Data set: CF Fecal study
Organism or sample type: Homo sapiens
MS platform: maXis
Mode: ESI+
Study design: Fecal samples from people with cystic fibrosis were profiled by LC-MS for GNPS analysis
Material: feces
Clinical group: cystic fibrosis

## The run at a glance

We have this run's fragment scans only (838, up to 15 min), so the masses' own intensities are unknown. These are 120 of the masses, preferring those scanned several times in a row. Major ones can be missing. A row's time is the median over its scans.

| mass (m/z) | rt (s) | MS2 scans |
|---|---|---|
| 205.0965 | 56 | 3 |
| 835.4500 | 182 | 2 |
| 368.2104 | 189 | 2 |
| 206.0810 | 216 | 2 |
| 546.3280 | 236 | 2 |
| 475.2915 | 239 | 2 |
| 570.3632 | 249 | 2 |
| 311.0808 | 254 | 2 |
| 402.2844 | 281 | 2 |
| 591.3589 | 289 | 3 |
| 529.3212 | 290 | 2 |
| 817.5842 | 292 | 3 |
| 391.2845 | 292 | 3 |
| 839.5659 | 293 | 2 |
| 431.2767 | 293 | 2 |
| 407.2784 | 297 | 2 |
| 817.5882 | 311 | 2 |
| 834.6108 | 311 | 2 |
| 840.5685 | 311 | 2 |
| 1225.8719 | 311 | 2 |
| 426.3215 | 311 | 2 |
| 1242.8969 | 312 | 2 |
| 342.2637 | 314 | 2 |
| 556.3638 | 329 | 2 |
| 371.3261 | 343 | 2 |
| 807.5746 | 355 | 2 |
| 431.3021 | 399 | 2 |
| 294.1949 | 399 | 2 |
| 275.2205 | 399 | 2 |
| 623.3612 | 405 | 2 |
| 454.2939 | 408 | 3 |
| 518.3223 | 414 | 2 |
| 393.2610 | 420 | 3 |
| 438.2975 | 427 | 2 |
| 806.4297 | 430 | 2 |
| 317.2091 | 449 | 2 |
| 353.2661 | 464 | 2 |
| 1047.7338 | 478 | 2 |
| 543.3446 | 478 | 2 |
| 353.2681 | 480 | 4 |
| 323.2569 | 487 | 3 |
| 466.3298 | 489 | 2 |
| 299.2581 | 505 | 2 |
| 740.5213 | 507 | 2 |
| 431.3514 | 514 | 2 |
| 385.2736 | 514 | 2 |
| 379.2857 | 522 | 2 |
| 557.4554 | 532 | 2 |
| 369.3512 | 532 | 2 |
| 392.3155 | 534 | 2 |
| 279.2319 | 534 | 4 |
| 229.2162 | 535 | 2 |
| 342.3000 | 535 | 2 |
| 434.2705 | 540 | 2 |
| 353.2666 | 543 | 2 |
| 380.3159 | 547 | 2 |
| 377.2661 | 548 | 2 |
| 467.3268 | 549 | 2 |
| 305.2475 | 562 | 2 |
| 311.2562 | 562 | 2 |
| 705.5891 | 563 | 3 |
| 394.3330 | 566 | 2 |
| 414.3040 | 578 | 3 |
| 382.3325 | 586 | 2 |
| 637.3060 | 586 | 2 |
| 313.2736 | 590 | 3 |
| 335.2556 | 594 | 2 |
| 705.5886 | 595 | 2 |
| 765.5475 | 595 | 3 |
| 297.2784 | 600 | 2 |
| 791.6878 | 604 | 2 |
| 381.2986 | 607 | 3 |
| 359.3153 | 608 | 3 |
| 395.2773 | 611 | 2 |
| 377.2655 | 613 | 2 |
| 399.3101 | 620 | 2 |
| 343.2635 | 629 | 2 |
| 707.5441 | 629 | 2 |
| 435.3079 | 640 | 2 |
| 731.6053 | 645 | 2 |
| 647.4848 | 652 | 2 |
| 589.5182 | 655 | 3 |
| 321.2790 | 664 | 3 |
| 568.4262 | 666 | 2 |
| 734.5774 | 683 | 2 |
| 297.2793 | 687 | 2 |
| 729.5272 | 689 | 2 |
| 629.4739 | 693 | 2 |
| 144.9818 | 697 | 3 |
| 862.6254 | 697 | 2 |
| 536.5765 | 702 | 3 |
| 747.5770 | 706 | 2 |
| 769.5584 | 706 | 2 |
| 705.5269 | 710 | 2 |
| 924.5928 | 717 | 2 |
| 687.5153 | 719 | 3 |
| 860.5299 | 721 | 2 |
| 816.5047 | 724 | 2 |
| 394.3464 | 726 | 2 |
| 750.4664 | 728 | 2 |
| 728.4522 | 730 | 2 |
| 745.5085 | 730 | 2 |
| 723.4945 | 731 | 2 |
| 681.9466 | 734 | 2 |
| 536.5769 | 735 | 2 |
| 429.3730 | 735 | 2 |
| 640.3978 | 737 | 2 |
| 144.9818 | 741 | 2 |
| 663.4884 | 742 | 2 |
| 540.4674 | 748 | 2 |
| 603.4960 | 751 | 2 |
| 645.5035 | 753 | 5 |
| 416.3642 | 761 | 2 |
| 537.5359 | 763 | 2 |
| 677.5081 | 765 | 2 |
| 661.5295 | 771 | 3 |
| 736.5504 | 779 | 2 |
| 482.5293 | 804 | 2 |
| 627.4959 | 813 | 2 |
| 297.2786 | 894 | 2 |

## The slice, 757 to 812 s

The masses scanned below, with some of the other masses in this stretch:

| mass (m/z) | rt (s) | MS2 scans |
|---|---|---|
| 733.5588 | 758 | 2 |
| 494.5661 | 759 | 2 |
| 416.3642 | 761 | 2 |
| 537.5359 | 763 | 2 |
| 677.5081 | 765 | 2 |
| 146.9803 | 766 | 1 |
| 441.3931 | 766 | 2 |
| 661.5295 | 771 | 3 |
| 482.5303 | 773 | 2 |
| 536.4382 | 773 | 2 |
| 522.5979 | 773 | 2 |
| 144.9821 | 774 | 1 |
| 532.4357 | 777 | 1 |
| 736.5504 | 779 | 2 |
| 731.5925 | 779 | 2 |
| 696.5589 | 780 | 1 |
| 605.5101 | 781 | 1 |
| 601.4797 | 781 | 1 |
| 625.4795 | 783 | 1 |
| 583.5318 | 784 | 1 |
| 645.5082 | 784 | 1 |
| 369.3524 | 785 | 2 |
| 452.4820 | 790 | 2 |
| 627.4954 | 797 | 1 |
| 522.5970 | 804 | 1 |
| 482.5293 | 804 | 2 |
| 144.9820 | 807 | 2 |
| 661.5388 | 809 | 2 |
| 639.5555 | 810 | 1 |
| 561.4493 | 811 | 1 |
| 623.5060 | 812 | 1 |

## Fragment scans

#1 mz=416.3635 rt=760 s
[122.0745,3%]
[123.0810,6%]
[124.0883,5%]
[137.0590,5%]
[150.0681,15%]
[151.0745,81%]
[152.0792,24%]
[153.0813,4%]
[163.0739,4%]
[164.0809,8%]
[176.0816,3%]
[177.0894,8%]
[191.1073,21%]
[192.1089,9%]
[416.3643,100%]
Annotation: Low-mass fragments fit 123.0810 C8H11O+. Formula candidates: C26H46N3O+, score 0.16. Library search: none.

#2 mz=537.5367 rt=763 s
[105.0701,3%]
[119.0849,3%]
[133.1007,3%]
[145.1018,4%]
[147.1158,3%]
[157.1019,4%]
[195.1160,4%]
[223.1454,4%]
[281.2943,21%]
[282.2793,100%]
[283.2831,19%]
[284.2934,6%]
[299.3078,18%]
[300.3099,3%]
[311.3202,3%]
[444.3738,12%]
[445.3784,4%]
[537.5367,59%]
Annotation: [M+H]+ of C34H68N2O2; a weak lead is N-[2-(hexadecanoylamino)ethyl]hexadecanamide, CCCCCCCCCCCCCCCC(=O)NCCNC(=O)CCCCCCCCCCCCCCC or something close to it. Class: Fatty Acyls.
Peak assignments: m/z 537.5367 C34H69N2O2+ precursor | m/z 284.2934 C18H38NO+ | m/z 282.2793 C18H36NO+ | m/z 281.2943 C18H37N2+

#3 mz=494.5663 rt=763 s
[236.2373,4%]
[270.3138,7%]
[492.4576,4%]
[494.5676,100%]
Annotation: Ion formula C34H72N+; adduct and structure open.

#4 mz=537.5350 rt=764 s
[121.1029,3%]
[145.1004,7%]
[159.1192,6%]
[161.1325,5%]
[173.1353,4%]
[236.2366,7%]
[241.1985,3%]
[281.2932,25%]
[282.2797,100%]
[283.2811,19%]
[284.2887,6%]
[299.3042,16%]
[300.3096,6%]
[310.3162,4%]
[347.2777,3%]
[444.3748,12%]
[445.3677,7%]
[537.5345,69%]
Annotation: [M+H]+ of C34H68N2O2; a weak lead is N-[2-(hexadecanoylamino)ethyl]hexadecanamide, CCCCCCCCCCCCCCCC(=O)NCCNC(=O)CCCCCCCCCCCCCCC or something close to it. Class: Fatty Acyls.
Peak assignments: m/z 537.5345 C34H69N2O2+ precursor | m/z 299.3042 C18H39N2O+ | m/z 282.2797 C18H36NO+ | m/z 281.2932 C18H37N2+ | m/z 236.2366 C16H30N+ | m/z 161.1325 C12H17+ | m/z 145.1004 C11H13+

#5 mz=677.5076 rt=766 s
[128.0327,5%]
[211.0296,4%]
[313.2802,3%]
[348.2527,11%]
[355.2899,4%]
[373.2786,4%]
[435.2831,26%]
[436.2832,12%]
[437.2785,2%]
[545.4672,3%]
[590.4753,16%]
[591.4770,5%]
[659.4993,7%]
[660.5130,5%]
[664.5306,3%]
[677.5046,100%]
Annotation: Ion formula probably C37H70N2NaO7+. This scan alone may not settle the call.
Candidates for C37H70N2O7 [M+Na]+, with the chance of each: CC(C)CCCCCCCCCCCC(=O)OC(CCCCCCCCCCCC(C)C)CC(=O)NCC(=O)NC(CO)C(=O)O 29% | CCCC(C)CCCCCCCCCC(CC(=O)NCC(=O)NC(CO)C(=O)O)OC(=O)CCCCCCCCCCCC(C)C 7% | NAGlySer 15:0/17:0, CCCCCCCCCCCCCCC(=O)OC(CCCCCCCC)CCCCCCCC(=O)NCC(=O)NC(CO)C(=O)O 4% | something else 60%
Peak assignments: m/z 677.5046 C37H70N2NaO7+ precursor | m/z 659.4993 C37H68N2NaO6+ (loss of H2O) | m/z 435.2831 C22H40N2NaO5+ | m/z 348.2527 C21H34NO3+

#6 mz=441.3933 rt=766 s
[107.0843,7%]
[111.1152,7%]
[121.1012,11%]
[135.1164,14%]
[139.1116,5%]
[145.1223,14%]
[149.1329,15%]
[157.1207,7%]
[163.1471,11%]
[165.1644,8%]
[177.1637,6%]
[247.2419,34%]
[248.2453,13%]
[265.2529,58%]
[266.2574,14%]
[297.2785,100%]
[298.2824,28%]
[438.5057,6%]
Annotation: Likely formula C27H52O4 ([M+H]+, ion C27H53O4+). Class: Fatty Acyls.
Peak assignments: m/z 297.2785 C19H37O2+ (loss of C8H16O2) | m/z 265.2529 C18H33O+ (loss of C9H20O3) | m/z 177.1637 C13H21+ | m/z 165.1644 C12H21+ | m/z 163.1471 C12H19+ | m/z 149.1329 C11H17+ | m/z 145.1223 C8H17O2+ | m/z 139.1116 C9H15O+ | m/z 135.1164 C10H15+ | m/z 121.1012 C9H13+ | m/z 107.0843 C8H11+

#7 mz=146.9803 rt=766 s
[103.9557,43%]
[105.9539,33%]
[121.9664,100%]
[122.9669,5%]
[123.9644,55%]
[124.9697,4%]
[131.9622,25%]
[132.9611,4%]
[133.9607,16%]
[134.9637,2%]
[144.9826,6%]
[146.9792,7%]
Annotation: Likely inorganic or metal-containing ion.

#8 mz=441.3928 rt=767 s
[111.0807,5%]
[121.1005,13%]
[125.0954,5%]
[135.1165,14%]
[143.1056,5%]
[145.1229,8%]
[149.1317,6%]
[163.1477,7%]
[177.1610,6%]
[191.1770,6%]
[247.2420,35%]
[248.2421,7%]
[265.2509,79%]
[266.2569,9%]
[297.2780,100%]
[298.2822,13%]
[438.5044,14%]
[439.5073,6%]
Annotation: Likely formula C27H52O4 ([M+H]+, ion C27H53O4+). Class: Fatty Acyls.
Peak assignments: m/z 297.2780 C19H37O2+ (loss of C8H16O2) | m/z 265.2509 C18H33O+ (loss of C9H20O3) | m/z 163.1477 C12H19+ | m/z 149.1317 C11H17+ | m/z 145.1229 C8H17O2+ | m/z 143.1056 C8H15O2+ | m/z 135.1165 C10H15+ | m/z 125.0954 C8H13O+ | m/z 121.1005 C9H13+ | m/z 111.0807 C7H11O+

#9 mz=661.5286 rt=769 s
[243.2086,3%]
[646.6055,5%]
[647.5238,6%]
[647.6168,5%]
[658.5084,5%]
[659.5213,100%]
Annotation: Likely inorganic or metal-containing ion. This scan alone may not settle the call.

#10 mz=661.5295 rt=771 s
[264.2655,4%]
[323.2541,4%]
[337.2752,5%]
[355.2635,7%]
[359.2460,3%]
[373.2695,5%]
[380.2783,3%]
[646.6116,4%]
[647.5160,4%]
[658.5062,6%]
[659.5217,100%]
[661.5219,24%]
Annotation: Likely inorganic or metal-containing ion.

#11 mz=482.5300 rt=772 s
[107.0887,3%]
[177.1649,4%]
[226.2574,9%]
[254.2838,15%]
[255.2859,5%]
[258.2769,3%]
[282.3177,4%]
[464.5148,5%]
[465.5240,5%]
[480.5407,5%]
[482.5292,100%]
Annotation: Ion formula probably C32H68NO+. This scan alone may not settle the call.

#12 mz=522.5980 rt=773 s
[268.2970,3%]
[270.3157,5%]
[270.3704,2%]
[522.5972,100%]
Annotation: Ion formula C36H76N+; adduct and structure open. This scan alone may not settle the call.

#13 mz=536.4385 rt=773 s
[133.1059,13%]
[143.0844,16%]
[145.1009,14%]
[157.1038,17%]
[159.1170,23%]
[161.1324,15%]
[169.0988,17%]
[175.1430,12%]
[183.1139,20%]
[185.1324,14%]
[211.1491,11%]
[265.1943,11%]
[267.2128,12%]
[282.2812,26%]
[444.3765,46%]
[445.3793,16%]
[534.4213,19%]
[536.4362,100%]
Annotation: Low-mass fragments fit 161.1324 C12H17+, 159.1170 C12H15+, 145.1009 C11H13+. No formula scored well. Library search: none.

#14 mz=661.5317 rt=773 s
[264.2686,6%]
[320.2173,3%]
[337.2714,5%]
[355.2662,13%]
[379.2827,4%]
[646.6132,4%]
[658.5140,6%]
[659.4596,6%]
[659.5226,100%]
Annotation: Likely inorganic or metal-containing ion. This scan alone may not settle the call.

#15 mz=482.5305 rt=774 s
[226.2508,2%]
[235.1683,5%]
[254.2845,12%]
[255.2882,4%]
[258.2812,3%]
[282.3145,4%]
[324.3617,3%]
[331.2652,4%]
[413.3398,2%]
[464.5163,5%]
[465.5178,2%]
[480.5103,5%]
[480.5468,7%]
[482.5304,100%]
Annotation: Ion formula probably C32H68NO+. This scan alone may not settle the call.

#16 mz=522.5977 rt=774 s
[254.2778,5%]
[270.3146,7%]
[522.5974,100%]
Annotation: Ion formula C36H76N+; adduct and structure open. Class: Organonitrogen compounds. This scan alone may not settle the call.
Peak assignments: m/z 522.5974 C36H76N+ precursor | m/z 270.3146 C18H40N+

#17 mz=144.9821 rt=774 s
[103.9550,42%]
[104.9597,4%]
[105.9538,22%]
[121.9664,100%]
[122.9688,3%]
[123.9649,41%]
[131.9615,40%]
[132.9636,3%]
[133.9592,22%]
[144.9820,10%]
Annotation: Likely inorganic or metal-containing ion.

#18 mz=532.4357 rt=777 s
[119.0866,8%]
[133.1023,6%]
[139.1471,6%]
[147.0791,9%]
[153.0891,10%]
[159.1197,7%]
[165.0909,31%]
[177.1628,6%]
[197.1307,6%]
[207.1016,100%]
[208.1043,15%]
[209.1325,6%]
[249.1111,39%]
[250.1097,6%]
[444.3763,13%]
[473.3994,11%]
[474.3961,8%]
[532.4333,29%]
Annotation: Ion formula probably C33H58NO4+.
Peak assignments: m/z 532.4333 C33H58NO4+ precursor | m/z 474.3961 C30H52NO3+ (loss of C3H6O) | m/z 473.3994 C31H53O3+ (loss of C2H5NO) | m/z 444.3763 C33H48+• | m/z 249.1111 C14H17O4+ | m/z 209.1325 C16H17+ | m/z 207.1016 C12H15O3+ | m/z 177.1628 C13H21+ | m/z 165.0909 C10H13O2+ | m/z 147.0791 C10H11O+ | m/z 139.1471 C10H19+

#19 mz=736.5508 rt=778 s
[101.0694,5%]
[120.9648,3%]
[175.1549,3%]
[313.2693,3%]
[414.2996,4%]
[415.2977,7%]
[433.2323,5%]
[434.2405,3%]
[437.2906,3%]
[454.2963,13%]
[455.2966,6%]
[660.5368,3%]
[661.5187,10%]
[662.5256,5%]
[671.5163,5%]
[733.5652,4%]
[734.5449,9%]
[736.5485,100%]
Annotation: Likely formula C44H75NO6 ([M+Na]+, ion C44H75NNaO6+). Class: Steroids and steroid derivatives. This scan alone may not settle the call.
Candidates for C44H75NO6 [M+Na]+, with the chance of each: CCCCCCCCC=CCCCCCCCC(=O)OC1CCC2(C)C(CCC3C2CC(O)C2(C)C(C(C)CCC(=O)NCC(=O)O)CCC32)C1 (in silico) 12% | something else 88%
Peak assignments: m/z 671.5163 C40H72NaO6+ (loss of C4H3N) | m/z 660.5368 C44H70NO3+ | m/z 454.2963 C28H40NO4+ | m/z 437.2906 C25H41O6+ | m/z 415.2977 C28H40NaO+

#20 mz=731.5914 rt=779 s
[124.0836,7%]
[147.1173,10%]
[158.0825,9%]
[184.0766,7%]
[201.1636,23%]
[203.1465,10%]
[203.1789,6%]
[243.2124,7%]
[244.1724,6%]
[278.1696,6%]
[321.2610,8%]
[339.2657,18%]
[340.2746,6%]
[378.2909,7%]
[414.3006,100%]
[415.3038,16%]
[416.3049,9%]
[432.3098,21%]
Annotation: Comes out with scan 19, and the two masses fit one molecule, C44H75NO6, as [M+Na]+ there and [M+NH4]+ here. The ion is then C44H79N2O6+.
Candidates for C44H75NO6 [M+NH4]+, with the chance of each: CCCCCCCCC=CCCCCCCCC(=O)OC1CCC2(C)C(C1)CC(O)C1C2CCC2(C)C(C(C)CCC(=O)NCC(=O)O)CCC12 (in silico) 5% | CCCCCCCCC=CCCCCCCCC(=O)OC1CCC2(C)C(CCC3C2CC(O)C2(C)C(C(C)CCC(=O)NCC(=O)O)CCC32)C1 (in silico) 5% | something else 90%
Peak assignments: m/z 432.3098 C26H42NO4+ | m/z 414.3006 C26H40NO3+ | m/z 321.2610 C17H37O5+ | m/z 203.1789 C15H23+ | m/z 201.1636 C15H21+ | m/z 147.1173 C11H15+

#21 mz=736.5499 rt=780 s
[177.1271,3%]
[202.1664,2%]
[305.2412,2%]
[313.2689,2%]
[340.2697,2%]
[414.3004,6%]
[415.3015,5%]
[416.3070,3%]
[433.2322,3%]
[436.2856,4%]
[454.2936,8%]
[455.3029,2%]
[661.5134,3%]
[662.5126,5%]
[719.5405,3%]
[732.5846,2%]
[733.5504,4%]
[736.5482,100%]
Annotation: Ion formula probably C44H75NNaO6+.
Peak assignments: m/z 736.5482 C44H75NNaO6+ precursor | m/z 719.5405 C44H74NNaO5+• | m/z 661.5134 C42H70NaO4+ (loss of C2H5NO2) | m/z 455.3029 C28H41NO4+• | m/z 415.3015 C21H44NaO6+ | m/z 414.3004 C26H40NO3+ | m/z 177.1271 C12H17O+

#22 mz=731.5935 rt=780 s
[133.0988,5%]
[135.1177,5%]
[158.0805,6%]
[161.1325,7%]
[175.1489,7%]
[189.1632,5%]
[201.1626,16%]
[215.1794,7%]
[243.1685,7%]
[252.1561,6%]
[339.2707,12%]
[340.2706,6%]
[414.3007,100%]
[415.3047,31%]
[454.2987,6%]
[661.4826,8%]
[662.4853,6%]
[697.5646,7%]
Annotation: Appears at about the same time as scan 19, and the two masses fit one molecule, C44H75NO6, as [M+Na]+ there and [M+NH4]+ here. That would make the ion C44H79N2O6+.
Candidates for C44H75NO6 [M+NH4]+, with the chance of each: CCCCCCCCC=CCCCCCCCC(=O)OC1CCC2(C)C(C1)CC(O)C1C2CCC2(C)C(C(C)CCC(=O)NCC(=O)O)CCC12 (in silico) 5% | CCCCCCCCC=CCCCCCCCC(=O)OC1CCC2(C)C(CCC3C2CC(O)C2(C)C(C(C)CCC(=O)NCC(=O)O)CCC32)C1 (in silico) 5% | something else 90%
Peak assignments: m/z 414.3007 C26H40NO3+ | m/z 243.1685 C12H23N2O3+ | m/z 215.1794 C16H23+ | m/z 201.1626 C15H21+ | m/z 189.1632 C14H21+ | m/z 175.1489 C13H19+ | m/z 161.1325 C12H17+ | m/z 158.0805 C7H12NO3+

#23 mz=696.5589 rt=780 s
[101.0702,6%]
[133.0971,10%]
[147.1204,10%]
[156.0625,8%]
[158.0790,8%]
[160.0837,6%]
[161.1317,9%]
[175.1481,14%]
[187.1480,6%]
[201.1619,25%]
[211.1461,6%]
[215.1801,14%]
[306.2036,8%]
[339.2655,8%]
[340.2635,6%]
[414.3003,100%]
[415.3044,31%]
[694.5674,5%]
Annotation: Ion formula probably C44H74NO5+. This scan alone may not settle the call.
Peak assignments: m/z 414.3003 C26H40NO3+ | m/z 340.2635 C23H34NO+ | m/z 339.2655 C24H35O+ | m/z 215.1801 C16H23+ | m/z 187.1480 C14H19+ | m/z 175.1481 C13H19+ | m/z 161.1317 C12H17+

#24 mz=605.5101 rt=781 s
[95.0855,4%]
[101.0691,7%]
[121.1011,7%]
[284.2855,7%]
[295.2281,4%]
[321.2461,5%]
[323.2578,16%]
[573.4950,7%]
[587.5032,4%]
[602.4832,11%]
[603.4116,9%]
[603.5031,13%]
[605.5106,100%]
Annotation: Ion formula C36H70NaO5+; adduct and structure open. Another ion of the same compound would help confirm this.

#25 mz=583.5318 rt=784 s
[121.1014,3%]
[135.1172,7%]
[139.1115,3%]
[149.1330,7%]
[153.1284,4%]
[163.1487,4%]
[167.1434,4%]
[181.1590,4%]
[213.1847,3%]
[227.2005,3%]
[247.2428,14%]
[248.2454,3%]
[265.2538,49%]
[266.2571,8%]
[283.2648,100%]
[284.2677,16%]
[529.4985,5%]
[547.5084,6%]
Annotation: Likely formula C36H70O5 ([M+H]+, ion C36H71O5+).

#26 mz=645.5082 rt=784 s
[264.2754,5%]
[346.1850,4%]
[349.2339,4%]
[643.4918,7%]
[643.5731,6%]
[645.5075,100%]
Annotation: Ion formula probably C40H69O6+.

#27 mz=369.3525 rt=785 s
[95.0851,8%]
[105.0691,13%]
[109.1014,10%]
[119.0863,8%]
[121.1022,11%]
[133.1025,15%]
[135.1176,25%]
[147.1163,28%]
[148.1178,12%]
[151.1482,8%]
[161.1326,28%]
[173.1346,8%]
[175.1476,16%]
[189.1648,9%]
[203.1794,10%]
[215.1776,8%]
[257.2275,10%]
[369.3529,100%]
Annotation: Likely formula C27H48O2 ([M+H-2H2O]+, ion C27H45+). Class: Steroids and steroid derivatives.
Candidates for C27H48O2 [M+H-2H2O]+, with the chance of each: 5-beta-cholestan-3-beta,6-beta-diol, CC(C)CCCC(C)C1CCC2C3CC(O)C4CC(O)CCC4(C)C3CCC12C 13% | CC(C)CCCC(C)C1CCC2C3CCC4CC(O)CC(O)C4(C)C3CCC12C 6% | 5beta-cholestane-3alpha,7alpha-diol, CC(C)CCCC(C)C1CCC2C3C(O)CC4CC(O)CCC4(C)C3CCC12C 5% | 5alpha-Hydroxycholesterol, CC(C)CCCC(C)C1CCC2C3CCC4(O)CC(O)CCC4(C)C3CCC12C 5% | something else 71%
Peak assignments: m/z 369.3529 C27H45+ precursor | m/z 257.2275 C19H29+ (loss of C8H16) | m/z 215.1776 C16H23+ (loss of C11H22) | m/z 203.1794 C15H23+ (loss of C12H22) | m/z 175.1476 C13H19+ (loss of C14H26) | m/z 161.1326 C12H17+ | m/z 151.1482 C11H19+ | m/z 147.1163 C11H15+ | m/z 119.0863 C9H11+ | m/z 109.1014 C8H13+ | m/z 105.0691 C8H9+ | m/z 95.0851 C7H11+

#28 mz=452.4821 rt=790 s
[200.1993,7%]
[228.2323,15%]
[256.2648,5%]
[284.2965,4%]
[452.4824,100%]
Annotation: [M+H]+ of C30H61NO; a weak lead is N-hexadecyltetradecanamide, CCCCCCCCCCCCCCCCNC(=O)CCCCCCCCCCCCC or something close to it. Class: Fatty Acyls.
Candidates for C30H61NO [M+H]+, with the chance of each: N-hexadecyltetradecanamide, CCCCCCCCCCCCCCCCNC(=O)CCCCCCCCCCCCC 36% | N-octadecyldodecanamide, CCCCCCCCCCCCCCCCCCNC(=O)CCCCCCCCCCC 33% | N-tetradecylhexadecanamide, CCCCCCCCCCCCCCCC(=O)NCCCCCCCCCCCCCC 11% | something else 20%
Peak assignments: m/z 452.4824 C30H62NO+ precursor | m/z 228.2323 C14H30NO+ | m/z 200.1993 C12H26NO+

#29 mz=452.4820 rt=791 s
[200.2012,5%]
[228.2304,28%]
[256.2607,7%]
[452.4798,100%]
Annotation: Likely formula C30H61NO ([M+H]+, ion C30H62NO+).
Candidates for C30H61NO [M+H]+, with the chance of each: N-octadecyldodecanamide, CCCCCCCCCCCCCCCCCCNC(=O)CCCCCCCCCCC 14% | N-hexadecyltetradecanamide, CCCCCCCCCCCCCCCCNC(=O)CCCCCCCCCCCCC 12% | something else 74%
Peak assignments: m/z 452.4798 C30H62NO+ precursor | m/z 228.2304 C14H30NO+ | m/z 200.2012 C12H26NO+

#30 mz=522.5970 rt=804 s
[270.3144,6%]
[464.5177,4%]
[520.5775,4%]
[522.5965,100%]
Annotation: Ion formula C36H76N+; adduct and structure open. Class: Organonitrogen compounds.
Peak assignments: m/z 522.5965 C36H76N+ precursor | m/z 464.5177 C32H66N+ (loss of C4H10) | m/z 270.3144 C18H40N+

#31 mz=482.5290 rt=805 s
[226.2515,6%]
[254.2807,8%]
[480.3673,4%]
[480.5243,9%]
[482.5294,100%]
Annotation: Ion formula C32H68NO+; adduct and structure open. This scan alone may not settle the call.

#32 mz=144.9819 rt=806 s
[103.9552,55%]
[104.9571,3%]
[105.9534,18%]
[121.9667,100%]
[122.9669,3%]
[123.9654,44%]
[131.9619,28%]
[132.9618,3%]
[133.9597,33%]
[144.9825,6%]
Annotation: Likely inorganic or metal-containing ion.

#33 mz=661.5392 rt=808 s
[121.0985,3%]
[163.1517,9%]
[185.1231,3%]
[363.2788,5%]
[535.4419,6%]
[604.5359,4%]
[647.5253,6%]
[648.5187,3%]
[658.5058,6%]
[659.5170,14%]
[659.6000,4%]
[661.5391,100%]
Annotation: Ion formula probably C39H74NaO6+. Another ion of the same compound would help confirm this.

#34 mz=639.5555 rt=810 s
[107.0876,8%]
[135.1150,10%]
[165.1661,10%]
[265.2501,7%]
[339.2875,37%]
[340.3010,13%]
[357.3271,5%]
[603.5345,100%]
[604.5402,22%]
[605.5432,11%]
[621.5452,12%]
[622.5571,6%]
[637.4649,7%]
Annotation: Ion formula probably C39H75O6+.
Peak assignments: m/z 621.5452 C39H73O5+ (loss of H2O) | m/z 603.5345 C39H71O4+ (loss of 2 H2O) | m/z 339.2875 C21H39O3+

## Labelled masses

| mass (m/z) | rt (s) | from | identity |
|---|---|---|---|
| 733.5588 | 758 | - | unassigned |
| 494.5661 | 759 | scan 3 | probably C34H72N+ |
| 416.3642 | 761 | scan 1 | unassigned |
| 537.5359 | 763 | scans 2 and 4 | tentatively N-[2-(hexadecanoylamino)ethyl]hexadecanamide or an isomer, C34H68N2O2 [M+H]+, usually a lab contaminant |
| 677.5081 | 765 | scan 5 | tentatively C37H70N2NaO7+ |
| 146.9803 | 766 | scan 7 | probably an inorganic or metal-containing ion |
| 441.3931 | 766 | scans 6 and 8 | probably C27H52O4 [M+H]+ |
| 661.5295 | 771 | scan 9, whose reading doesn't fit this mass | unassigned |
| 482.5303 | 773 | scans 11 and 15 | tentatively C32H68NO+ |
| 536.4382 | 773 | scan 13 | unassigned |
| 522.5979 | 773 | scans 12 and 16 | probably C36H76N+ |
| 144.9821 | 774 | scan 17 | probably an inorganic or metal-containing ion |
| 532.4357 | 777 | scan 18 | tentatively C33H58NO4+ |
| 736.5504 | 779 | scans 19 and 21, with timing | probably [M+Na]+ of the molecule that gives 731.5925 (C44H75NO6) |
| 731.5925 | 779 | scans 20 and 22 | probably C44H75NO6 [M+NH4]+ |
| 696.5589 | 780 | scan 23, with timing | probably [M+H-H2O]+ of the molecule that gives 731.5925 (C44H75NO6) |
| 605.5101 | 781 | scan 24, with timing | probably [M+Na]+ of the molecule that gives 583.5318 (C36H70O5) |
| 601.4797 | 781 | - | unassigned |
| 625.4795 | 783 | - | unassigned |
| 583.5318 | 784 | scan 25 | probably C36H70O5 [M+H]+ |
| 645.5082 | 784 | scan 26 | tentatively C40H69O6+ |
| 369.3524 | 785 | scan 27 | probably C27H48O2 [M+H-2H2O]+ |
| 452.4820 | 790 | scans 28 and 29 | tentatively N-hexadecyltetradecanamide or an isomer, C30H61NO [M+H]+ |
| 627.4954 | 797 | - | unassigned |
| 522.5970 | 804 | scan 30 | C36H76N+ |
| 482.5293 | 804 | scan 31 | probably C32H68NO+ |
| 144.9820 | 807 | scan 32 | probably an inorganic or metal-containing ion |
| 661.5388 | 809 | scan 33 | tentatively C39H74NaO6+ |
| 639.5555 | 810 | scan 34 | tentatively C39H75O6+ |
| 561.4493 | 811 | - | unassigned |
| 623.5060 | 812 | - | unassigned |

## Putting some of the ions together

- At 779 s, 3 masses probably come from one molecule, C44H75NO6: 731.5925 [M+NH4]+, 736.5504 [M+Na]+ and 696.5589 [M+H-H2O]+.
- At 784 s, 2 masses probably come from one molecule, C36H70O5: 583.5318 [M+H]+ and 605.5101 [M+Na]+.